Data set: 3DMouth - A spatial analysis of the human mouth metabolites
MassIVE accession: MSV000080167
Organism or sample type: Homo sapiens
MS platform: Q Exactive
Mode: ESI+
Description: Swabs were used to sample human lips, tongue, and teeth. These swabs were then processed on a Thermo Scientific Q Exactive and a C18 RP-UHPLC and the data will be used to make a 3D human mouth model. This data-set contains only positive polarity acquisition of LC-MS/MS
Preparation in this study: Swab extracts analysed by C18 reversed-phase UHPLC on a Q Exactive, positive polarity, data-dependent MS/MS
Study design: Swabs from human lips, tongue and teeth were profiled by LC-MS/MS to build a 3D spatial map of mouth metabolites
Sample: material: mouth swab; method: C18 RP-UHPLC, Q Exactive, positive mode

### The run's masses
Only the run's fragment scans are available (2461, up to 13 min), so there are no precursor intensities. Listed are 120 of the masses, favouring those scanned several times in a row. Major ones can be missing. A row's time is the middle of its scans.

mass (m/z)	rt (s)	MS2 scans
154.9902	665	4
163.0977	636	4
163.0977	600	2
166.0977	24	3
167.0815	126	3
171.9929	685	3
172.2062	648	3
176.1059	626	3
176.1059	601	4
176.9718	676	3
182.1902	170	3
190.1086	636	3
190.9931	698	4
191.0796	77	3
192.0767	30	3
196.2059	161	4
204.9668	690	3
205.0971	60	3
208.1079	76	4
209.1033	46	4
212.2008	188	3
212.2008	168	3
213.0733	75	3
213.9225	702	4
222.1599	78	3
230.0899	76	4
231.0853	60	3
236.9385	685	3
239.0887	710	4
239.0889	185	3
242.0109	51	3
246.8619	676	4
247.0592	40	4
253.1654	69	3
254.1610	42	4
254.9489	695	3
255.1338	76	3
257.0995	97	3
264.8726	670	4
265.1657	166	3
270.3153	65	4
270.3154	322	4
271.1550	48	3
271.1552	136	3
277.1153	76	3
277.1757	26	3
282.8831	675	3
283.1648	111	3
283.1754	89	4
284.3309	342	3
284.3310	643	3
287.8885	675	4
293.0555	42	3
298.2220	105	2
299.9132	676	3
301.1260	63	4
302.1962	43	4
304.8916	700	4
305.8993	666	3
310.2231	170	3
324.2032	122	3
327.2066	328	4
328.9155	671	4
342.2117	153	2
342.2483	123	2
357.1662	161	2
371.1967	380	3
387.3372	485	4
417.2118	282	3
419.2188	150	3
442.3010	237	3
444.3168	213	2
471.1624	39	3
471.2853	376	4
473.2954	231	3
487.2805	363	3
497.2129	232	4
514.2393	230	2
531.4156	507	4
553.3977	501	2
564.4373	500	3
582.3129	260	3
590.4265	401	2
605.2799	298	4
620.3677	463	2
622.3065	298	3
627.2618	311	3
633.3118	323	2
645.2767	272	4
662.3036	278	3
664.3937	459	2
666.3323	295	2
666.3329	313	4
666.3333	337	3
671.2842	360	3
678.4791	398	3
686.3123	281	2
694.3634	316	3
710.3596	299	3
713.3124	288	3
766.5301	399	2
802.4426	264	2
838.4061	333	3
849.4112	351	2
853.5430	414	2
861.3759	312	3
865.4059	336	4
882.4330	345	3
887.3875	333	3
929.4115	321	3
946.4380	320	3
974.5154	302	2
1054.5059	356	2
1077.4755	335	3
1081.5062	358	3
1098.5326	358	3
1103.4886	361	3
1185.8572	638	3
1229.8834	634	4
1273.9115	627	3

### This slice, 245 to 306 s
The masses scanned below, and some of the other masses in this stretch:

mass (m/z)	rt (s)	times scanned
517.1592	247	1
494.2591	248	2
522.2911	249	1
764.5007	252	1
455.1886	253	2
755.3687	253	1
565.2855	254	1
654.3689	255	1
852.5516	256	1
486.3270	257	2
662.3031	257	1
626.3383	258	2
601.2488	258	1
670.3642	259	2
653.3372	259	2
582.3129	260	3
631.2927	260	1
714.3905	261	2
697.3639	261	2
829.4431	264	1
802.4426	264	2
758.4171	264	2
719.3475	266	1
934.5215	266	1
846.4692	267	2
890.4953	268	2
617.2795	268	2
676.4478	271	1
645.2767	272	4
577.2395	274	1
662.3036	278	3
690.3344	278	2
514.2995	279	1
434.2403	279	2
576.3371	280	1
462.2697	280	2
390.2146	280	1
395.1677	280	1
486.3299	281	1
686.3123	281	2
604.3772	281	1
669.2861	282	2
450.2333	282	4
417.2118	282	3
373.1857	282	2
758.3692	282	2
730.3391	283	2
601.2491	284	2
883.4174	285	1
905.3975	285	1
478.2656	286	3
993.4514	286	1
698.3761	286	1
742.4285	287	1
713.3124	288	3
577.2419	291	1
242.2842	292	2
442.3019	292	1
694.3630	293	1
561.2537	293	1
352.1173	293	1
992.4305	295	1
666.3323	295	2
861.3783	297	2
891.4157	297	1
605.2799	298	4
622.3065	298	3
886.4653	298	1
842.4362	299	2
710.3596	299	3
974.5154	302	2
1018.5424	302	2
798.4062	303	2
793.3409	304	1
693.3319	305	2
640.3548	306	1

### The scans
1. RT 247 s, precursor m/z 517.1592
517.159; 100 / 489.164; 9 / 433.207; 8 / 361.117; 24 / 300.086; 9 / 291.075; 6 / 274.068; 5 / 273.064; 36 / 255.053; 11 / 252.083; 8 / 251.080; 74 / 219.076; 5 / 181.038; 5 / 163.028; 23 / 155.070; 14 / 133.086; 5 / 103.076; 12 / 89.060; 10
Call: Losses from the precursor: CO to 489.164. Fragments with one fitting formula: 89.060 C4H9O2+. Ranked ion formulas (unconfirmed): C28H25N2O8+ 0.10.

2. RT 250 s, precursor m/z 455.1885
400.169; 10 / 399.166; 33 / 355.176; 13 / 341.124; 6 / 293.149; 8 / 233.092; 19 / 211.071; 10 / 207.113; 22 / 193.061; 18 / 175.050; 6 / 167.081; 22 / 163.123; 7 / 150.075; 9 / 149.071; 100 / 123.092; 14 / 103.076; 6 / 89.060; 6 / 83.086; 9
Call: Ion formula probably C20H32NaO10+. This ion alone may not settle the call. Much of the strong signal is not assigned to this ion.

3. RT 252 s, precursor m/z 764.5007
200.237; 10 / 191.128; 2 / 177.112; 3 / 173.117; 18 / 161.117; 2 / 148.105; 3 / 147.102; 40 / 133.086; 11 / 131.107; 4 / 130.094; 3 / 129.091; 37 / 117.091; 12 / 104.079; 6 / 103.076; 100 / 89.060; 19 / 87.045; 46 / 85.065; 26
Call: C35H74NO16+; most likely C35H70O16 as [M+NH4]+. No structure assigned. (p = 0.85).
Fragment ions: 200.237 C13H30N+ | 173.117 C9H17O3+ | 147.102 C7H15O3+ | 129.091 C7H13O2+ | 117.091 C6H13O2+ | 103.076 C5H11O2+ | 89.060 C4H9O2+ | 87.045 C4H7O2+ | 85.065 C5H9O+

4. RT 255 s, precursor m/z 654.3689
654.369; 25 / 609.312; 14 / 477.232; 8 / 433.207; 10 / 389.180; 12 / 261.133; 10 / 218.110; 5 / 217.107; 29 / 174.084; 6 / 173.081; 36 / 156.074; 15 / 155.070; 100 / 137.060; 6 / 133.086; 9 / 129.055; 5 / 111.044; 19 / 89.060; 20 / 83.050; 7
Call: Losses from the precursor: C2H7N to 609.312. Fragments with one fitting formula: 89.060 C4H9O2+. Commonly read as 89.060 (polyethylene glycol unit), though other structures fit.

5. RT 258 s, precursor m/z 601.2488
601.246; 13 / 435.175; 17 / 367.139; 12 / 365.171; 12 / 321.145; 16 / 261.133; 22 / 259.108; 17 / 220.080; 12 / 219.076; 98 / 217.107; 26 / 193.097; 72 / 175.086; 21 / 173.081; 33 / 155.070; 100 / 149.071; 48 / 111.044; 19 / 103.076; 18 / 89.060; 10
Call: Ion formula probably C26H42NaO14+. This ion alone may not settle the call.

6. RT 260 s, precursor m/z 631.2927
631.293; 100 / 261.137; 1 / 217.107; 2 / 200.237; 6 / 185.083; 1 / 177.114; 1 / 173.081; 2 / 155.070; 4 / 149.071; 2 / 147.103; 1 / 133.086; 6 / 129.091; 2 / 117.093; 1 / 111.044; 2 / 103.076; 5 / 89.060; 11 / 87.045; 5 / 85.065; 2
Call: Ion formula probably C28H48NaO14+. This ion alone may not settle the call. (p = 0.78).
Fragment ions: 631.293 C28H48NaO14+ precursor | 217.107 C10H17O5+ | 147.103 C7H15O3+ | 129.091 C7H13O2+ | 117.093 C6H13O2+ | 111.044 C6H7O2+ | 103.076 C5H11O2+ | 89.060 C4H9O2+ | 87.045 C4H7O2+ | 85.065 C5H9O+

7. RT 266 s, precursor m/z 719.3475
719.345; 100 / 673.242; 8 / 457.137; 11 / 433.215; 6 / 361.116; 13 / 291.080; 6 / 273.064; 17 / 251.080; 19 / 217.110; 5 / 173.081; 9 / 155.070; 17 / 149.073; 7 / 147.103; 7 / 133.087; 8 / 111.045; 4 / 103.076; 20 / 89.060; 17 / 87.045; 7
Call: C32H56NaO16+; most likely C32H56O16 as [M+Na]+. No structure assigned. This ion alone may not settle the call. (p = 0.83).
Fragment ions: 719.345 C32H56NaO16+ precursor | 361.116 C15H21O10+ | 111.045 C6H7O2+ | 103.076 C5H11O2+ | 89.060 C4H9O2+ | 87.045 C4H7O2+

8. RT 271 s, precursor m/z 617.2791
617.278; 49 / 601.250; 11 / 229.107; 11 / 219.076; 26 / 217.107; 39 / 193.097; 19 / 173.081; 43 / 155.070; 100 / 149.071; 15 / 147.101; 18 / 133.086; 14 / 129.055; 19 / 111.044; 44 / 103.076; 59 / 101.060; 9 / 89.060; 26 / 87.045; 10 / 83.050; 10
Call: C27H46NaO14+; most likely C27H46O14 as [M+Na]+. No structure assigned. This ion alone may not settle the call. (p = 0.72).
Fragment ions: 617.278 C27H46NaO14+ precursor | 601.250 C26H42NaO14+ (loss of CH4) | 147.101 C7H15O3+ | 129.055 C6H9O3+ | 111.044 C6H7O2+ | 103.076 C5H11O2+ | 101.060 C5H9O2+ | 89.060 C4H9O2+ | 87.045 C4H7O2+ | 83.050 C5H7O+

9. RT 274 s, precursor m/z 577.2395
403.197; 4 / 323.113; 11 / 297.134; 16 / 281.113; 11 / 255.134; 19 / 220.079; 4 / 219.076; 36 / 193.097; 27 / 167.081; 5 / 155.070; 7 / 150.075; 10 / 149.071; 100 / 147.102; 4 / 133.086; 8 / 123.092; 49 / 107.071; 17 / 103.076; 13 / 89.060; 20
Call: Fragments with one fitting formula: 123.092 C7H11N2+, 107.071 C4H11O3+, 89.060 C4H9O2+. Commonly read as 89.060 (polyethylene glycol unit), though other structures fit.

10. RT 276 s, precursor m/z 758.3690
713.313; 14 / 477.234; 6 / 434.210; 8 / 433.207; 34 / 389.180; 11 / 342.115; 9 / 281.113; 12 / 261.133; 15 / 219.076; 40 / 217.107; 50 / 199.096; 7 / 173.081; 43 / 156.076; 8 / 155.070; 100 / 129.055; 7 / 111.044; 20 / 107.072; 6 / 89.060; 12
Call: Losses from the precursor: C2H7N to 713.313. Fragments with one fitting formula: 89.060 C4H9O2+.

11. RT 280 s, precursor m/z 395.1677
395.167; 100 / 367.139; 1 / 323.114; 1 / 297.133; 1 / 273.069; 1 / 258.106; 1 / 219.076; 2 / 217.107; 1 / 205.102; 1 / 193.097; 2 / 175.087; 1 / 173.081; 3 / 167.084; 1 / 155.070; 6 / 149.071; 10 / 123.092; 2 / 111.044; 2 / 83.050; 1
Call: Composition C18H28NaO8+; not identified further. This ion alone may not settle the call.

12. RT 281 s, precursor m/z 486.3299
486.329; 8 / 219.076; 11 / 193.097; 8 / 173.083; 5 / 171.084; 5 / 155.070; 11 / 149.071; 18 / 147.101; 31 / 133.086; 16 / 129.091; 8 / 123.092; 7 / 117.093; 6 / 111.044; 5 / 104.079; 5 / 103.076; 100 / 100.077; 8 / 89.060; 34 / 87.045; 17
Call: Tentatively C=CCOCCOCCOCCOCCOCCOCCOCCOCCOCCOC (C22H44O10, [M+NH4]+). This scan alone may not settle the call. (p = 0.55).
Fragment ions: 486.329 C22H48NO10+ precursor | 147.101 C7H15O3+ | 129.091 C7H13O2+ | 117.093 C6H13O2+ | 111.044 C6H7O2+ | 103.076 C5H11O2+ | 89.060 C4H9O2+ | 87.045 C4H7O2+
Possible structures for C22H44O10 [M+NH4]+ (probability): C=CCOCCOCCOCCOCCOCCOCCOCCOCCOCCOC: 55% | other: 45%

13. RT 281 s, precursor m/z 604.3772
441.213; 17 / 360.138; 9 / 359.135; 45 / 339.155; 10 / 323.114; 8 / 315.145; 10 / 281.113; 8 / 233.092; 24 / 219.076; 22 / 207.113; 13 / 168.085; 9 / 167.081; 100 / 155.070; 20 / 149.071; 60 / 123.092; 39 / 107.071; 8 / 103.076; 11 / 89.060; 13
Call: Fragments with one fitting formula: 123.092 C7H11N2+, 107.071 C4H11O3+, 89.060 C4H9O2+.

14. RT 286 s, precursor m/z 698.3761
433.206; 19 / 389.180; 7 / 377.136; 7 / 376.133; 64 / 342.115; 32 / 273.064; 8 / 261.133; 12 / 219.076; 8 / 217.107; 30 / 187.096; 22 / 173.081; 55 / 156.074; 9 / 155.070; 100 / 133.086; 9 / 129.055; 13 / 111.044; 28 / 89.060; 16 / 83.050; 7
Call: Fragments with one fitting formula: 89.060 C4H9O2+. Commonly read as 89.060 (polyethylene glycol unit), though other structures fit. Ranked ion formulas (unconfirmed): C35H56NO13+ 0.38.

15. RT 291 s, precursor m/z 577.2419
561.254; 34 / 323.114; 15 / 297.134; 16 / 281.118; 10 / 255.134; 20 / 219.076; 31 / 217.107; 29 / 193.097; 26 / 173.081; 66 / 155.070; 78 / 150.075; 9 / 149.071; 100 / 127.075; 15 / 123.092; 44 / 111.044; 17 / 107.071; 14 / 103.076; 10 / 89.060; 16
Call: Fragments with one fitting formula: 123.092 C7H11N2+, 107.071 C4H11O3+, 89.060 C4H9O2+. Commonly read as 89.060 (polyethylene glycol unit), though other structures fit.

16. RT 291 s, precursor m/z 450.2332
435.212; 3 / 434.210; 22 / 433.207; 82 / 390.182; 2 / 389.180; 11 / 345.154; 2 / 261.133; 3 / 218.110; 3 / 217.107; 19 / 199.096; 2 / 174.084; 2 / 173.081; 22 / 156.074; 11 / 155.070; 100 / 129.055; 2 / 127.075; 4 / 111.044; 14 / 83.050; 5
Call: [M+NH4]+ of C20H32O10, probably 1,4,7,14,17,20-hexaoxacyclohexacosane-8,13,21,26-tetrone, O=C1CCCCC(=O)OCCOCCOC(=O)CCCCC(=O)OCCOCCO1. (p = 0.74).
Fragment ions: 433.207 C20H33O10+ (loss of NH3) | 389.180 C18H29O9+ (loss of C2H7NO) | 217.107 C10H17O5+ | 111.044 C6H7O2+ | 83.050 C5H7O+
Possible structures for C20H32O10 [M+NH4]+ (probability): 1,4,7,14,17,20-hexaoxacyclohexacosane-8,13,21,26-tetrone, O=C1CCCCC(=O)OCCOCCOC(=O)CCCCC(=O)OCCOCCO1: 74% | other: 26%

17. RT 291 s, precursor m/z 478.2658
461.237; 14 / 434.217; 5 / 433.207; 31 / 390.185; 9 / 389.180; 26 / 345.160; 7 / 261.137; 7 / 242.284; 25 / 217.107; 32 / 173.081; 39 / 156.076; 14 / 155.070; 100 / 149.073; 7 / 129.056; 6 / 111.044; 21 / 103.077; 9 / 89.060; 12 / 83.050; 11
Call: Composition C22H40NO10+; not identified further. This scan alone may not settle the call. (p = 0.96).
Fragment ions: 461.237 C22H37O10+ (loss of NH3) | 433.207 C20H33O10+ (loss of C2H7N) | 389.180 C18H29O9+ (loss of C4H11NO) | 242.284 C16H36N+ | 217.107 C10H17O5+ | 129.056 C6H9O3+ | 111.044 C6H7O2+ | 103.077 C5H11O2+ | 89.060 C4H9O2+ | 83.050 C5H7O+

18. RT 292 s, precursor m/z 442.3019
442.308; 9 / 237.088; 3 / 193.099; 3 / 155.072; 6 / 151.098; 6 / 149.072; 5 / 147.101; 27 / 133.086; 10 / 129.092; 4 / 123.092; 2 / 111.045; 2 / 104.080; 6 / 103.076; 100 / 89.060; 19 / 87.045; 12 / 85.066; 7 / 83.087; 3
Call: C20H44NO9+; most likely C20H40O9 as [M+NH4]+. No structure assigned. (p = 0.93).
Fragment ions: 151.098 C6H15O4+ | 147.101 C7H15O3+ | 129.092 C7H13O2+ | 103.076 C5H11O2+ | 89.060 C4H9O2+ | 87.045 C4H7O2+ | 85.066 C5H9O+
Possible structures for C20H40O9 [M+NH4]+ (probability): C=CCOCCOCCOCCOCCOCCOCCOCCOCCOC: 44% | COCCOCCOCCOCCOCCOCCOCCC(=O)OC(C)(C)C: 4% | C=C(C)OCCOCCOCCOCCOCCOCCOCCOCCOC (in silico): 3% | other: 49%

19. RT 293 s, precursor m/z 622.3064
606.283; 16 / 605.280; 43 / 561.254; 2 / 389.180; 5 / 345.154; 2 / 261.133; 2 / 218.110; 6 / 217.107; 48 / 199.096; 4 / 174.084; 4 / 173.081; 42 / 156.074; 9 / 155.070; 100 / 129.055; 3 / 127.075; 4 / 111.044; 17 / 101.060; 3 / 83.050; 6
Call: C28H48NO14+; most likely C28H44O14 as [M+NH4]+. No structure assigned. (p = 0.98).
Fragment ions: 605.280 C28H45O14+ (loss of NH3) | 389.180 C18H29O9+ | 217.107 C10H17O5+ | 127.075 C7H11O2+ | 111.044 C6H7O2+ | 83.050 C5H7O+

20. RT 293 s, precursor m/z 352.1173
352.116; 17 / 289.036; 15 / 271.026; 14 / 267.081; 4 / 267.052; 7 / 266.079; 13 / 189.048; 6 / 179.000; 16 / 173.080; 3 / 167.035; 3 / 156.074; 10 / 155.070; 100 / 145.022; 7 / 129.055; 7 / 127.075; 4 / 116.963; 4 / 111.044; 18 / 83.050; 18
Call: Ion formula probably C18H19NNaO5+. (p = 0.63).
Fragment ions: 352.116 C18H19NNaO5+ precursor | 266.079 C14H13NNaO3+ (loss of C4H6O2) | 129.055 C6H9O3+ | 127.075 C7H11O2+ | 111.044 C6H7O2+ | 83.050 C5H7O+

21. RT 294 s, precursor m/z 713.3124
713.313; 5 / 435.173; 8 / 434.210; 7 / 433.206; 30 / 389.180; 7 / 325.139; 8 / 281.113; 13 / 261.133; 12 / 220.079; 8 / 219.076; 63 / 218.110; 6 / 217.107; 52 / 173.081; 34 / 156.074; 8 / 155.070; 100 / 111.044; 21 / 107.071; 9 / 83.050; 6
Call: Fragments with one fitting formula: 107.071 C4H11O3+.

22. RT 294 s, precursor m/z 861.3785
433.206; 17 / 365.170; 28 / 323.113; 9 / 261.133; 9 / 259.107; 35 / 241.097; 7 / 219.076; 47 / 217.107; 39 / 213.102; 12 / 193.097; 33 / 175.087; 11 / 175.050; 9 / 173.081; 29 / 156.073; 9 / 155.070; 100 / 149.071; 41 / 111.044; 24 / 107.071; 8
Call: Fragments with one fitting formula: 107.071 C4H11O3+.

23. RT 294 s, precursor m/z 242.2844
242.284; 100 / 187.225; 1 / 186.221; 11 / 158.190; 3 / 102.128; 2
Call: Composition C16H36N+; not identified further. (p = 1.00). Likely class: Organonitrogen compounds.
Fragment ions: 242.284 C16H36N+ precursor | 186.221 C12H28N+ (loss of C4H8) | 158.190 C10H24N+ (loss of C6H12) | 102.128 C6H16N+

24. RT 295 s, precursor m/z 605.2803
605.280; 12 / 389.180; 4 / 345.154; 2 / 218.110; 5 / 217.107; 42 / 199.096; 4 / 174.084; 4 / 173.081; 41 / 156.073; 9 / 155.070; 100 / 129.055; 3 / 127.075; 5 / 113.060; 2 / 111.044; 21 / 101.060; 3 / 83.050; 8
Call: Appears at about the same time as scan 19, and together they fit one molecule, C28H44O14, as [M+NH4]+ there and [M+H]+ here. The ion is then C28H45O14+.
Fragment ions: 605.280 C28H45O14+ precursor | 389.180 C18H29O9+ | 217.107 C10H17O5+ | 127.075 C7H11O2+ | 111.044 C6H7O2+ | 83.050 C5H7O+

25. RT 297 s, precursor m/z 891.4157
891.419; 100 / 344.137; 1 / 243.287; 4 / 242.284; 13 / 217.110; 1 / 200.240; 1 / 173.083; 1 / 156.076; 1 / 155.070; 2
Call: Ion formula probably C40H68NaO20+. This ion alone may not settle the call.

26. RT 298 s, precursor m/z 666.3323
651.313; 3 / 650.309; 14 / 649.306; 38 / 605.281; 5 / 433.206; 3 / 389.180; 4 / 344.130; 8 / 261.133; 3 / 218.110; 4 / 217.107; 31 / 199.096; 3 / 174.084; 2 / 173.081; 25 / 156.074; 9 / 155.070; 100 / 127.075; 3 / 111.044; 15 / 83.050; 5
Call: C30H52NO15+; most likely C30H48O15 as [M+NH4]+. No structure assigned. (p = 0.96). Likely class: Carboxylic acids and derivatives.
Fragment ions: 649.306 C30H49O15+ (loss of NH3) | 605.281 C28H45O14+ (loss of C2H7NO) | 389.180 C18H29O9+ | 344.130 C22H18NO3+ | 217.107 C10H17O5+ | 111.044 C6H7O2+ | 83.050 C5H7O+
Possible structures for C30H48O15 [M+NH4]+ (probability): O=C1CCCCC(=O)OCCOCCOC(=O)CCCCC(=O)OCCOCCOC(=O)CCCCC(=O)OCCOCCO1 (in silico): 21% | other: 79%

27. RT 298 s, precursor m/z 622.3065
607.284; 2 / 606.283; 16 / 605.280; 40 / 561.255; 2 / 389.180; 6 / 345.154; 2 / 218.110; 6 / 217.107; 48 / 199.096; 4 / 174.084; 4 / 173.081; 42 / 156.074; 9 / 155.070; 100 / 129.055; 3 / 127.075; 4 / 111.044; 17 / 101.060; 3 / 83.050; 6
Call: C28H48NO14+; most likely C28H44O14 as [M+NH4]+. No structure assigned. (p = 0.98).
Fragment ions: 605.280 C28H45O14+ (loss of NH3) | 389.180 C18H29O9+ | 217.107 C10H17O5+ | 111.044 C6H7O2+ | 83.050 C5H7O+

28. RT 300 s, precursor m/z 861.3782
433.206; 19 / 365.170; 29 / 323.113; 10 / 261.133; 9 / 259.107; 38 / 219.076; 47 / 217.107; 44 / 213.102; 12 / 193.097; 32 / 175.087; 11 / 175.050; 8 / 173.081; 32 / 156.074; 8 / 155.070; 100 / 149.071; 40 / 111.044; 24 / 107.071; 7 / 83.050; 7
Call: Fragments with one fitting formula: 107.071 C4H11O3+.

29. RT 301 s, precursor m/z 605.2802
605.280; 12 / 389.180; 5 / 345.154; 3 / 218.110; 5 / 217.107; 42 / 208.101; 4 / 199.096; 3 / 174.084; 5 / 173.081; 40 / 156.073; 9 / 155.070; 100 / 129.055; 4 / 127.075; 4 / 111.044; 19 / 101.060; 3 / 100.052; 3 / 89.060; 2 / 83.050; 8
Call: Appears at about the same time as scan 19, and together they fit one molecule, C28H44O14, as [M+NH4]+ there and [M+H]+ here. The ion is then C28H45O14+.
Fragment ions: 605.280 C28H45O14+ precursor | 389.180 C18H29O9+ | 217.107 C10H17O5+ | 127.075 C7H11O2+ | 111.044 C6H7O2+ | 83.050 C5H7O+

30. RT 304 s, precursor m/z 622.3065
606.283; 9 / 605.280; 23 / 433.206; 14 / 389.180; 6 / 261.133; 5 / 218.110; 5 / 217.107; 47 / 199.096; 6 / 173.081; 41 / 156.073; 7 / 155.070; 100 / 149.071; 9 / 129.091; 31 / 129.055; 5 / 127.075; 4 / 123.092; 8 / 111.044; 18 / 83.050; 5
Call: C28H48NO14+; most likely C28H44O14 as [M+NH4]+. No structure assigned. (p = 0.95).
Fragment ions: 605.280 C28H45O14+ (loss of NH3) | 433.206 C20H33O10+ | 389.180 C18H29O9+ | 261.133 C12H21O6+ | 217.107 C10H17O5+ | 199.096 C10H15O4+ | 129.091 C7H13O2+ | 129.055 C6H9O3+ | 111.044 C6H7O2+ | 83.050 C5H7O+

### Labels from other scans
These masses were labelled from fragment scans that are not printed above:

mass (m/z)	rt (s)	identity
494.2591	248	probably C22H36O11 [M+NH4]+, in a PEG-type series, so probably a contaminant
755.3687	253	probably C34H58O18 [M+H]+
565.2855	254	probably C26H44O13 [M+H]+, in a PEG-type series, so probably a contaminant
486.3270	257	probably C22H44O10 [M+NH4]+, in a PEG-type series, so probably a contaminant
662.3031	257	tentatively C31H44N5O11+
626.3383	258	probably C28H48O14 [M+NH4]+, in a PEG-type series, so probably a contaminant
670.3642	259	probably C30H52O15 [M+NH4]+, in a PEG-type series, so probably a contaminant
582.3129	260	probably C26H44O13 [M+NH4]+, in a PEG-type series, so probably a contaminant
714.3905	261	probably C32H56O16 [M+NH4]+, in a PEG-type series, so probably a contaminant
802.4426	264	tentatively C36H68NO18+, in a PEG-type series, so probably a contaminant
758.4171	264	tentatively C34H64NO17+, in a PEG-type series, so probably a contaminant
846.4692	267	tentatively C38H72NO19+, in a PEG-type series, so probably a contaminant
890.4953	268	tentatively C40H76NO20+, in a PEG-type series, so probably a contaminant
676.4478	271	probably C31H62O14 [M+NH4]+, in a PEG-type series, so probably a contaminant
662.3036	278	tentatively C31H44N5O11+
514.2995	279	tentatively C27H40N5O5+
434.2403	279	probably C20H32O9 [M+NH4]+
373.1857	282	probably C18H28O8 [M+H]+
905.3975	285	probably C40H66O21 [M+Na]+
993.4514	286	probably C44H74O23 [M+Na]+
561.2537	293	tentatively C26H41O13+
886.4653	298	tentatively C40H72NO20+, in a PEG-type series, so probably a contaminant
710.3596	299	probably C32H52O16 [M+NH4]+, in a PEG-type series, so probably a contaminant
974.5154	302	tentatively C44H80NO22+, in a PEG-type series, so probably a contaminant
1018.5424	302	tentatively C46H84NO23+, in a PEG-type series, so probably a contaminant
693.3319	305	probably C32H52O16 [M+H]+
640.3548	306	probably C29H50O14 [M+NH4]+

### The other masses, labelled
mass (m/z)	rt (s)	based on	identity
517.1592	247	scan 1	unassigned
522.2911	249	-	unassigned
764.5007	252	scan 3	probably C35H70O16 [M+NH4]+, in a PEG-type series, so probably a contaminant
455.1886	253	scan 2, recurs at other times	tentatively C20H32NaO10+ (the spectrum may be mixed) (perhaps background, or a peak's tail)
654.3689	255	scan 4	unassigned
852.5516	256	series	likely a PEG-type polymer or detergent, one of a series with steps of C2H4O
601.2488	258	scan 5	tentatively C26H42NaO14+
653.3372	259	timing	probably [M+H]+ of the molecule that gives 670.3642 (C30H52O15), in a PEG-type series, so probably a contaminant
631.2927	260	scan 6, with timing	probably [M+Na]+ of the molecule that gives 626.3383 (C28H48O14), in a PEG-type series, so probably a contaminant
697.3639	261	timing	probably [M+H]+ of the molecule that gives 719.3475 (C32H56O16)
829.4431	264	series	likely a PEG-type polymer or detergent, one of a series with steps of C2H4O
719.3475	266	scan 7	probably C32H56O16 [M+Na]+
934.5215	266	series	likely a PEG-type polymer or detergent, one of a series with steps of C2H4O
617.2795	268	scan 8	probably C27H46O14 [M+Na]+
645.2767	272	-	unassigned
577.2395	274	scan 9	unassigned
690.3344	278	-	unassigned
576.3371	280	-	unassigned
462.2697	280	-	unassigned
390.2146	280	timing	probably [M+NH4]+ of the molecule that gives 373.1857 (C18H28O8)
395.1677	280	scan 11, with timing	probably [M+Na]+ of the molecule that gives 373.1857 (C18H28O8)
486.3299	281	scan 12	tentatively C=CCOCCOCCOCCOCCOCCOCCOCCOCCOCCOC, C22H44O10 [M+NH4]+, usually a lab contaminant
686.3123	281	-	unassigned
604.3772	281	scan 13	unassigned
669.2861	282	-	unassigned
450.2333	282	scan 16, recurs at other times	likely 1,4,7,14,17,20-hexaoxacyclohexacosane-8,13,21,26-tetrone, C20H32O10 [M+NH4]+, usually a lab contaminant (perhaps background, or a peak's tail)
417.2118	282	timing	probably [M+H]+ of the molecule that gives 434.2403 (C20H32O9)
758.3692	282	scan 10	unassigned
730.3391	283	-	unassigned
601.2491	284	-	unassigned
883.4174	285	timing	probably [M+H]+ of the molecule that gives 905.3975 (C40H66O21)
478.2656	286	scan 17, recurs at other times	probably C22H40NO10+ (perhaps background, or a peak's tail)
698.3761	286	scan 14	unassigned
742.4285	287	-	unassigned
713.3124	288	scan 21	unassigned
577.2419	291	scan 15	unassigned
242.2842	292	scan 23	C16H36N+
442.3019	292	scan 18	probably C20H40O9 [M+NH4]+
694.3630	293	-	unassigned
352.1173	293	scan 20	tentatively C18H19NNaO5+
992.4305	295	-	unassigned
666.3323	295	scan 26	probably C30H48O15 [M+NH4]+, in a PEG-type series, so probably a contaminant
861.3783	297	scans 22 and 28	unassigned
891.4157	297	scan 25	tentatively C40H68NaO20+
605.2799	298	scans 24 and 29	probably C28H44O14 [M+H]+
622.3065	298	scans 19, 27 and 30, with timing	probably [M+NH4]+ of the molecule that gives 605.2799 (C28H44O14)
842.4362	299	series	likely a PEG-type polymer or detergent, one of a series with steps of C2H4O
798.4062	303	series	likely a PEG-type polymer or detergent, one of a series with steps of C2H4O
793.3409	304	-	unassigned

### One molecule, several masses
- At 258 s, 2 masses probably come from one molecule, C28H48O14, in a PEG-type series, so probably a contaminant: 626.3383 [M+NH4]+ and 631.2927 [M+Na]+.
- At 259 s, 2 masses probably come from one molecule, C30H52O15, in a PEG-type series, so probably a contaminant: 670.3642 [M+NH4]+ and 653.3372 [M+H]+.
- At 266 s, 2 masses probably come from one molecule, C32H56O16: 719.3475 [M+Na]+ and 697.3639 [M+H]+.
- At 279 s, 2 masses probably come from one molecule, C20H32O9: 434.2403 [M+NH4]+ and 417.2118 [M+H]+.
- At 282 s, 3 masses probably come from one molecule, C18H28O8: 373.1857 [M+H]+, 395.1677 [M+Na]+ and 390.2146 [M+NH4]+.
- At 285 s, 2 masses probably come from one molecule, C40H66O21: 905.3975 [M+Na]+ and 883.4174 [M+H]+.
- At 298 s, 2 masses probably come from one molecule, C28H44O14: 605.2799 [M+H]+ and 622.3065 [M+NH4]+.